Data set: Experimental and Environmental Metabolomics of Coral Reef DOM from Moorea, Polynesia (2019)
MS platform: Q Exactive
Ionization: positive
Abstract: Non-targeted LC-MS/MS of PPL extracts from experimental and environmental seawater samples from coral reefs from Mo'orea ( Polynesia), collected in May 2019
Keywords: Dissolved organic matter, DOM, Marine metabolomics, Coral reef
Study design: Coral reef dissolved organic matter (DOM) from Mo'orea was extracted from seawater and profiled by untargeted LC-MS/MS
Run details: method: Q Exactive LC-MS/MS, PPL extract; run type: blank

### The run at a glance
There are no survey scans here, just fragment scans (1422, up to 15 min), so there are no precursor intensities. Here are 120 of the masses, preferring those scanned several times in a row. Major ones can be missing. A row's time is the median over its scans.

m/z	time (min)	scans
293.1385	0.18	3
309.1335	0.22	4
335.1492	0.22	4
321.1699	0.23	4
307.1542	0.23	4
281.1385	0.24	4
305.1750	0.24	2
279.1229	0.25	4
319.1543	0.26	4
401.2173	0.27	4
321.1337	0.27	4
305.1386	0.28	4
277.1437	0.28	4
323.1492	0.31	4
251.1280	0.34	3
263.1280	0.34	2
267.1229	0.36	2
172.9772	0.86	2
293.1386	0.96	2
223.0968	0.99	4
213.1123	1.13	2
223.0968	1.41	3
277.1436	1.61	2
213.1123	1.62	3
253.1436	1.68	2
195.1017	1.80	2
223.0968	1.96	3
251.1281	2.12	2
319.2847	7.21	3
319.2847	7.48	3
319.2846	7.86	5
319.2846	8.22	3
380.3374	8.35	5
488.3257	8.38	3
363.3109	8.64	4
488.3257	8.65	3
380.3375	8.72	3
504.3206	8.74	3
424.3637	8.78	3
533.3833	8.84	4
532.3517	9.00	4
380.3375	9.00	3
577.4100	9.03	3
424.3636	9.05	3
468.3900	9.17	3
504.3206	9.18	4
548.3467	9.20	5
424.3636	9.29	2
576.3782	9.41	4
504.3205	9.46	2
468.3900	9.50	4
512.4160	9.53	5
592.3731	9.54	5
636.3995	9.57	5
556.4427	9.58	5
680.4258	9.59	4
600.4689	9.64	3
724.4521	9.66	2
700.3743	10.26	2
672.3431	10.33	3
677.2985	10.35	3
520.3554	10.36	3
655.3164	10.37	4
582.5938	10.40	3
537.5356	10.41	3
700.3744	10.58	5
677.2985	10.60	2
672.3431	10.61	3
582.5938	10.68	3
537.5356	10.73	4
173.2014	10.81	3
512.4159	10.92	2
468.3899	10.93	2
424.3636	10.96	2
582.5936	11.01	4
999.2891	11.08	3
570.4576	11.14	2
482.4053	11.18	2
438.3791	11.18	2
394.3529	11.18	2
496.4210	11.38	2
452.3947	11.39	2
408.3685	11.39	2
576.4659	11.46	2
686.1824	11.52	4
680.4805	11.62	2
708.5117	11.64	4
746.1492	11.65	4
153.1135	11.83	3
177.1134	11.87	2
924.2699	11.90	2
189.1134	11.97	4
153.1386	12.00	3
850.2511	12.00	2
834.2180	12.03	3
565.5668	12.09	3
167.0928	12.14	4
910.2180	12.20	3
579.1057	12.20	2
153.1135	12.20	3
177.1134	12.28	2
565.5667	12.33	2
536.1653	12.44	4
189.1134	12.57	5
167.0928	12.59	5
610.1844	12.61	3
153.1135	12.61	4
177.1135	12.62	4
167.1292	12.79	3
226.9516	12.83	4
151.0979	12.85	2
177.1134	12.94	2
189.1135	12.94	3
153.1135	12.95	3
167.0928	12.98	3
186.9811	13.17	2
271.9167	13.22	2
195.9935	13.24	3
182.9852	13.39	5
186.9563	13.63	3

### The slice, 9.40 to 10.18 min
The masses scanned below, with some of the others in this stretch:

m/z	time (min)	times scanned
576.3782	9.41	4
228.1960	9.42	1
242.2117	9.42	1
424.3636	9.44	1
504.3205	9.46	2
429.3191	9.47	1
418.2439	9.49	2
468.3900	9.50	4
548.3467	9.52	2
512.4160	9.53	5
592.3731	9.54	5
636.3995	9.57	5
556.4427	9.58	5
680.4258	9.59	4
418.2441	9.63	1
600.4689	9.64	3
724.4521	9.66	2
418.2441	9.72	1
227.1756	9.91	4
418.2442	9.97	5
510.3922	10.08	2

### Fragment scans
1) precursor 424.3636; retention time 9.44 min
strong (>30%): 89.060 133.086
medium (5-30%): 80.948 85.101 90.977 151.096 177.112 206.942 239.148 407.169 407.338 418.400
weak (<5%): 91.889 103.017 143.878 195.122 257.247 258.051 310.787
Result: Likely Laureth-5, CCCCCCCCCCCCOCCOCCOCCOCCOCCO or a close isomer (C22H46O6, [M+NH4]+). Likely class: Organooxygen compounds.
Peak assignments:
- 85.101: C6H13+
- 151.096: C6H15O4+
- 195.122: C8H19O5+
- 239.148: C10H23O6+
- 407.338: C22H47O6+ (loss of NH3)

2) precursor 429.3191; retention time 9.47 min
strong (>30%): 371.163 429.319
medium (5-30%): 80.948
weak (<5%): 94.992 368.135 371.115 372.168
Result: Elutes with scan 1, and the two masses fit one molecule, C22H46O6, as [M+NH4]+ there and [M+Na]+ here. The ion is then C22H46NaO6+.

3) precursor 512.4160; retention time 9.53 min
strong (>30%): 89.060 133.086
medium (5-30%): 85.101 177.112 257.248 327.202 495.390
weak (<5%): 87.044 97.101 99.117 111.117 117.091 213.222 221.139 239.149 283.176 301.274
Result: Ion formula C26H58NO8+; adduct and structure open. Likely class: Organooxygen compounds.
Peak assignments:
- 85.101: C6H13+
- 89.060: C4H9O2+
- 97.101: C7H13+
- 117.091: C6H13O2+
- 133.086: C6H13O3+
- 177.112: C8H17O4+
- 257.248: C16H33O2+
- 327.202: C14H31O8+
- 495.390: C26H55O8+ (loss of NH3)

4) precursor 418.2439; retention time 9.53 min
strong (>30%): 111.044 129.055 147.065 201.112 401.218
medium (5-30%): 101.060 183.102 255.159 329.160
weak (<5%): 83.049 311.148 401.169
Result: [M+NH4]+ of C20H32O8. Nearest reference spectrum (AA-BD)2 cylic, C1CCC(=O)OCCCCOC(=O)CCCCC(=O)OCCCCOC(=O)C1; the fit is partial, so an isomer is as likely.
Peak assignments:
- 83.049: C5H7O+
- 101.060: C5H9O2+
- 111.044: C6H7O2+
- 129.055: C6H9O3+
- 147.065: C6H11O4+
- 183.102: C10H15O3+
- 201.112: C10H17O4+
- 255.159: C14H23O4+
- 401.218: C20H33O8+ (loss of NH3)

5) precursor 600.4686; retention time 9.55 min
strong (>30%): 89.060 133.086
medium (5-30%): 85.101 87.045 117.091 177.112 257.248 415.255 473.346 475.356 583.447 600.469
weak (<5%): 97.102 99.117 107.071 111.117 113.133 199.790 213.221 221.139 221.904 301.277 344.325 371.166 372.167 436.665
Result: Ion formula C30H66NO10+; adduct and structure open. Likely class: Organooxygen compounds.
Peak assignments:
- 85.101: C6H13+
- 87.045: C4H7O2+
- 89.060: C4H9O2+
- 97.102: C7H13+
- 117.091: C6H13O2+
- 133.086: C6H13O3+
- 177.112: C8H17O4+
- 257.248: C16H33O2+
- 415.255: C18H39O10+
- 600.469: C30H66NO10+ precursor

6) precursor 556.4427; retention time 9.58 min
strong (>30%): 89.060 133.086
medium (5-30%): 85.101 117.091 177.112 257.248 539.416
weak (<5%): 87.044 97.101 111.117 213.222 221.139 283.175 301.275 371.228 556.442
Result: Ion formula C28H62NO9+; adduct and structure open. Likely class: Organooxygen compounds.
Peak assignments:
- 85.101: C6H13+
- 87.044: C4H7O2+
- 89.060: C4H9O2+
- 117.091: C6H13O2+
- 133.086: C6H13O3+
- 177.112: C8H17O4+
- 257.248: C16H33O2+
- 301.275: C18H37O3+
- 371.228: C16H35O9+
- 539.416: C28H59O9+ (loss of NH3)
- 556.442: C28H62NO9+ precursor

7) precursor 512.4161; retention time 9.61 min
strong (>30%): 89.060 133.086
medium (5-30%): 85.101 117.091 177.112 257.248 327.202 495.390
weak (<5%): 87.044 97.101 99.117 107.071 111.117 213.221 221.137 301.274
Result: Ion formula C26H58NO8+; adduct and structure open. Likely class: Organooxygen compounds.
Peak assignments:
- 85.101: C6H13+
- 89.060: C4H9O2+
- 117.091: C6H13O2+
- 133.086: C6H13O3+
- 177.112: C8H17O4+
- 257.248: C16H33O2+
- 327.202: C14H31O8+
- 495.390: C26H55O8+ (loss of NH3)

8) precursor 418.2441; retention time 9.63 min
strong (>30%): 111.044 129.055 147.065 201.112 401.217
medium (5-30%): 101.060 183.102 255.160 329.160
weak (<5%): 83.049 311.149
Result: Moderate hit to (AA-BD)2 cylic, O=C1CCCCC(=O)OCCCCOC(=O)CCCCC(=O)OCCCCO1; C20H32O8 as [M+NH4]+. The formula is firmer than the structure.
Peak assignments:
- 83.049: C5H7O+
- 101.060: C5H9O2+
- 111.044: C6H7O2+
- 129.055: C6H9O3+
- 147.065: C6H11O4+
- 183.102: C10H15O3+
- 201.112: C10H17O4+
- 255.160: C14H23O4+
- 401.217: C20H33O8+ (loss of NH3)

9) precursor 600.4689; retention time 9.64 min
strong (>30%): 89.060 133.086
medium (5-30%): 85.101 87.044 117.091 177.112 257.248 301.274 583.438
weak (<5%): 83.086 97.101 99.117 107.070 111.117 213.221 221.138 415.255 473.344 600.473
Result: Ion formula C30H66NO10+; adduct and structure open. Likely class: Organooxygen compounds.
Peak assignments:
- 85.101: C6H13+
- 87.044: C4H7O2+
- 89.060: C4H9O2+
- 117.091: C6H13O2+
- 133.086: C6H13O3+
- 177.112: C8H17O4+
- 257.248: C16H33O2+
- 301.274: C18H37O3+
- 415.255: C18H39O10+
- 600.473: C30H66NO10+ precursor

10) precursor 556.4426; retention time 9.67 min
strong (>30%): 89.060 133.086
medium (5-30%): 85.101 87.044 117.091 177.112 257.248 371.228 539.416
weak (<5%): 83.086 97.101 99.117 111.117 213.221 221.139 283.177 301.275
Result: Ion formula C28H62NO9+; adduct and structure open. Likely class: Organooxygen compounds.
Peak assignments:
- 85.101: C6H13+
- 87.044: C4H7O2+
- 89.060: C4H9O2+
- 97.101: C7H13+
- 117.091: C6H13O2+
- 133.086: C6H13O3+
- 177.112: C8H17O4+
- 257.248: C16H33O2+
- 301.275: C18H37O3+
- 371.228: C16H35O9+
- 539.416: C28H59O9+ (loss of NH3)

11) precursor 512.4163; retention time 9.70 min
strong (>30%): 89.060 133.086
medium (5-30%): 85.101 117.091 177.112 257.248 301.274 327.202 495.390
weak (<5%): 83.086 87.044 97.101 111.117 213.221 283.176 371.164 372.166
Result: Ion formula C26H58NO8+; adduct and structure open.
Peak assignments:
- 85.101: C6H13+
- 89.060: C4H9O2+
- 97.101: C7H13+
- 117.091: C6H13O2+
- 133.086: C6H13O3+
- 177.112: C8H17O4+
- 257.248: C16H33O2+
- 327.202: C14H31O8+
- 495.390: C26H55O8+ (loss of NH3)

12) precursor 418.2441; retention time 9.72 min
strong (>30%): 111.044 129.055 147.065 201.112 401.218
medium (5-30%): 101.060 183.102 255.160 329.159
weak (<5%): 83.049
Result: Tentative: (AA-BD)2 cylic (C20H32O8, [M+NH4]+), O=C1CCCCC(=O)OCCCCOC(=O)CCCCC(=O)OCCCCO1, or a close isomer.
Peak assignments:
- 83.049: C5H7O+
- 101.060: C5H9O2+
- 111.044: C6H7O2+
- 129.055: C6H9O3+
- 147.065: C6H11O4+
- 183.102: C10H15O3+
- 201.112: C10H17O4+
- 255.160: C14H23O4+
- 401.218: C20H33O8+ (loss of NH3)

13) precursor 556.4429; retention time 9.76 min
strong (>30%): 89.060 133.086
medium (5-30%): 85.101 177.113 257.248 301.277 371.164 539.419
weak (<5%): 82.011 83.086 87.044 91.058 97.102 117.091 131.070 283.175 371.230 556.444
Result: Ion formula C28H62NO9+; adduct and structure open. Likely class: Organooxygen compounds.
Peak assignments:
- 85.101: C6H13+
- 87.044: C4H7O2+
- 89.060: C4H9O2+
- 97.102: C7H13+
- 117.091: C6H13O2+
- 133.086: C6H13O3+
- 177.113: C8H17O4+
- 257.248: C16H33O2+
- 556.444: C28H62NO9+ precursor

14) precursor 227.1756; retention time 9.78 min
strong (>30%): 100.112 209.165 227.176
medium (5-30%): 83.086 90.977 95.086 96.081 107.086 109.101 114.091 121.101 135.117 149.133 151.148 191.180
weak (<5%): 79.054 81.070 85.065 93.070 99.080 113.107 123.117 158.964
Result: Ion formula C12H23N2O2+; adduct and structure open.
Peak assignments:
- 83.086: C6H11+
- 95.086: C7H11+
- 96.081: C6H10N+
- 100.112: C6H14N+
- 107.086: C8H11+
- 109.101: C8H13+
- 114.091: C6H12NO+
- 121.101: C9H13+
- 123.117: C9H15+
- 135.117: C10H15+ (loss of C2H8N2O2)
- 149.133: C11H17+ (loss of CH6N2O2)
- 151.148: C11H19+ (loss of CH4N2O2)
- 209.165: C12H21N2O+ (loss of H2O)
- 227.176: C12H23N2O2+ precursor

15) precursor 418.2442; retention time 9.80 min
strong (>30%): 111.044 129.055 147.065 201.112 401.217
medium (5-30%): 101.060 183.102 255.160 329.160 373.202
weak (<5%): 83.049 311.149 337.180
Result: Tentative: (AA-BD)2 cylic (C20H32O8, [M+NH4]+), O=C1CCCCC(=O)OCCCCOC(=O)CCCCC(=O)OCCCCO1, or a close isomer.
Peak assignments:
- 83.049: C5H7O+
- 101.060: C5H9O2+
- 111.044: C6H7O2+
- 129.055: C6H9O3+
- 147.065: C6H11O4+
- 183.102: C10H15O3+
- 201.112: C10H17O4+
- 255.160: C14H23O4+
- 401.217: C20H33O8+ (loss of NH3)

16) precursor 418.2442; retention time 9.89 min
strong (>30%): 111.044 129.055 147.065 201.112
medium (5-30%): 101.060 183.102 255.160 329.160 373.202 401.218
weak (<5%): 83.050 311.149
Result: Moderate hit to (AA-BD)2 cylic, O=C1CCCCC(=O)OCCCCOC(=O)CCCCC(=O)OCCCCO1; C20H32O8 as [M+NH4]+. The formula is firmer than the structure.
Peak assignments:
- 83.050: C5H7O+
- 101.060: C5H9O2+
- 111.044: C6H7O2+
- 129.055: C6H9O3+
- 147.065: C6H11O4+
- 183.102: C10H15O3+
- 201.112: C10H17O4+
- 255.160: C14H23O4+
- 401.218: C20H33O8+ (loss of NH3)

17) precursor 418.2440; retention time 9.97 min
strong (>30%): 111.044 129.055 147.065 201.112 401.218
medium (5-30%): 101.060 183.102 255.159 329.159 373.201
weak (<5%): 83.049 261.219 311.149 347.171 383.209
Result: Tentative: (AA-BD)2 cylic (C20H32O8, [M+NH4]+), O=C1CCCCC(=O)OCCCCOC(=O)CCCCC(=O)OCCCCO1, or a close isomer.
Peak assignments:
- 83.049: C5H7O+
- 101.060: C5H9O2+
- 111.044: C6H7O2+
- 129.055: C6H9O3+
- 147.065: C6H11O4+
- 183.102: C10H15O3+
- 201.112: C10H17O4+
- 255.159: C14H23O4+
- 401.218: C20H33O8+ (loss of NH3)

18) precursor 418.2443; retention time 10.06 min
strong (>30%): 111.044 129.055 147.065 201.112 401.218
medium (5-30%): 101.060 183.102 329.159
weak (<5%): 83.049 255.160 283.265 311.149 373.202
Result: [M+NH4]+ of C20H32O8. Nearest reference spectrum (AA-BD)2 cylic, O=C1CCCCC(=O)OCCCCOC(=O)CCCCC(=O)OCCCCO1; the fit is partial, so an isomer is as likely.
Peak assignments:
- 83.049: C5H7O+
- 101.060: C5H9O2+
- 111.044: C6H7O2+
- 129.055: C6H9O3+
- 147.065: C6H11O4+
- 183.102: C10H15O3+
- 201.112: C10H17O4+
- 255.160: C14H23O4+
- 401.218: C20H33O8+ (loss of NH3)

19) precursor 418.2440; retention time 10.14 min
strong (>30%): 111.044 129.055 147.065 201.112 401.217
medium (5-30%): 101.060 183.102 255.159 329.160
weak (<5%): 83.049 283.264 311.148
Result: Formula C20H32O8, ion [M+NH4]+. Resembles (AA-BD)2 cylic (O=C1CCCCC(=O)OCCCCOC(=O)CCCCC(=O)OCCCCO1) but not peak for peak; possibly an isomer.
Peak assignments:
- 83.049: C5H7O+
- 101.060: C5H9O2+
- 111.044: C6H7O2+
- 129.055: C6H9O3+
- 147.065: C6H11O4+
- 183.102: C10H15O3+
- 201.112: C10H17O4+
- 255.159: C14H23O4+
- 401.217: C20H33O8+ (loss of NH3)

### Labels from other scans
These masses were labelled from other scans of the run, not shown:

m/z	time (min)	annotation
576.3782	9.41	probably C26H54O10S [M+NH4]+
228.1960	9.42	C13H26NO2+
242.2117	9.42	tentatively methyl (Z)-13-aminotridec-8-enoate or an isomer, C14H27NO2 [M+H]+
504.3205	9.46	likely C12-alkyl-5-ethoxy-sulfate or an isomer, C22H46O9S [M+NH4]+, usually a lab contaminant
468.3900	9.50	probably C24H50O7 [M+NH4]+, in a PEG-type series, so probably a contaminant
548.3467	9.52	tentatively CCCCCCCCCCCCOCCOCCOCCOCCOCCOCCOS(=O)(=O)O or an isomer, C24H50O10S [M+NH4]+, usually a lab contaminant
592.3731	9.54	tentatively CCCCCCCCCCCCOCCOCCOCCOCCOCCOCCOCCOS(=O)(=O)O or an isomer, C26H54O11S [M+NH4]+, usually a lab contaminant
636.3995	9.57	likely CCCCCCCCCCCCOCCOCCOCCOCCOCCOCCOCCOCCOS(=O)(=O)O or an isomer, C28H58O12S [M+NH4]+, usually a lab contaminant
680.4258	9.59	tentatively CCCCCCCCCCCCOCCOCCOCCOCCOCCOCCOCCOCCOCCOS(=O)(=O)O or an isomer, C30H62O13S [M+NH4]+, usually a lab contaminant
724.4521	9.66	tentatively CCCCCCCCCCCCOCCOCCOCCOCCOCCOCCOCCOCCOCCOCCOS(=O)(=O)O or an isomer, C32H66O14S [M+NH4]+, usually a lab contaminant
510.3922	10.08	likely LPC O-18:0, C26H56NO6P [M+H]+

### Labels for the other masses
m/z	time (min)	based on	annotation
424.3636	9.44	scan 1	likely Laureth-5 or an isomer, C22H46O6 [M+NH4]+, usually a lab contaminant
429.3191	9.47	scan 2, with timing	probably [M+Na]+ of the molecule that gives 424.3636 (likely Laureth-5 or an isomer), usually a lab contaminant
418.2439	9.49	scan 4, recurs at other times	tentatively (AA-BD)2 cylic or an isomer, C20H32O8 [M+NH4]+, usually a lab contaminant (perhaps background, or a peak's tail)
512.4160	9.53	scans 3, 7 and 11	C26H58NO8+, in a PEG-type series, so probably a contaminant
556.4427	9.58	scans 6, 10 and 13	C28H62NO9+, in a PEG-type series, so probably a contaminant
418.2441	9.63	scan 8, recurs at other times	tentatively (AA-BD)2 cylic or an isomer, C20H32O8 [M+NH4]+, usually a lab contaminant (perhaps background, or a peak's tail)
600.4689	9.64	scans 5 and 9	C30H66NO10+, in a PEG-type series, so probably a contaminant
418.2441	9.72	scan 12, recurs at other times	tentatively (AA-BD)2 cylic or an isomer, C20H32O8 [M+NH4]+, usually a lab contaminant (perhaps background, or a peak's tail)
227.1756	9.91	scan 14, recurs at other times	C12H23N2O2+ (perhaps background, or a peak's tail)
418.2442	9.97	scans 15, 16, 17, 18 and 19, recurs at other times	tentatively (AA-BD)2 cylic or an isomer, C20H32O8 [M+NH4]+, usually a lab contaminant (perhaps background, or a peak's tail)

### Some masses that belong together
- At 9.44 min, 2 masses probably come from one molecule, likely Laureth-5 or an isomer (C22H46O6), usually a lab contaminant: 424.3636 [M+NH4]+ and 429.3191 [M+Na]+.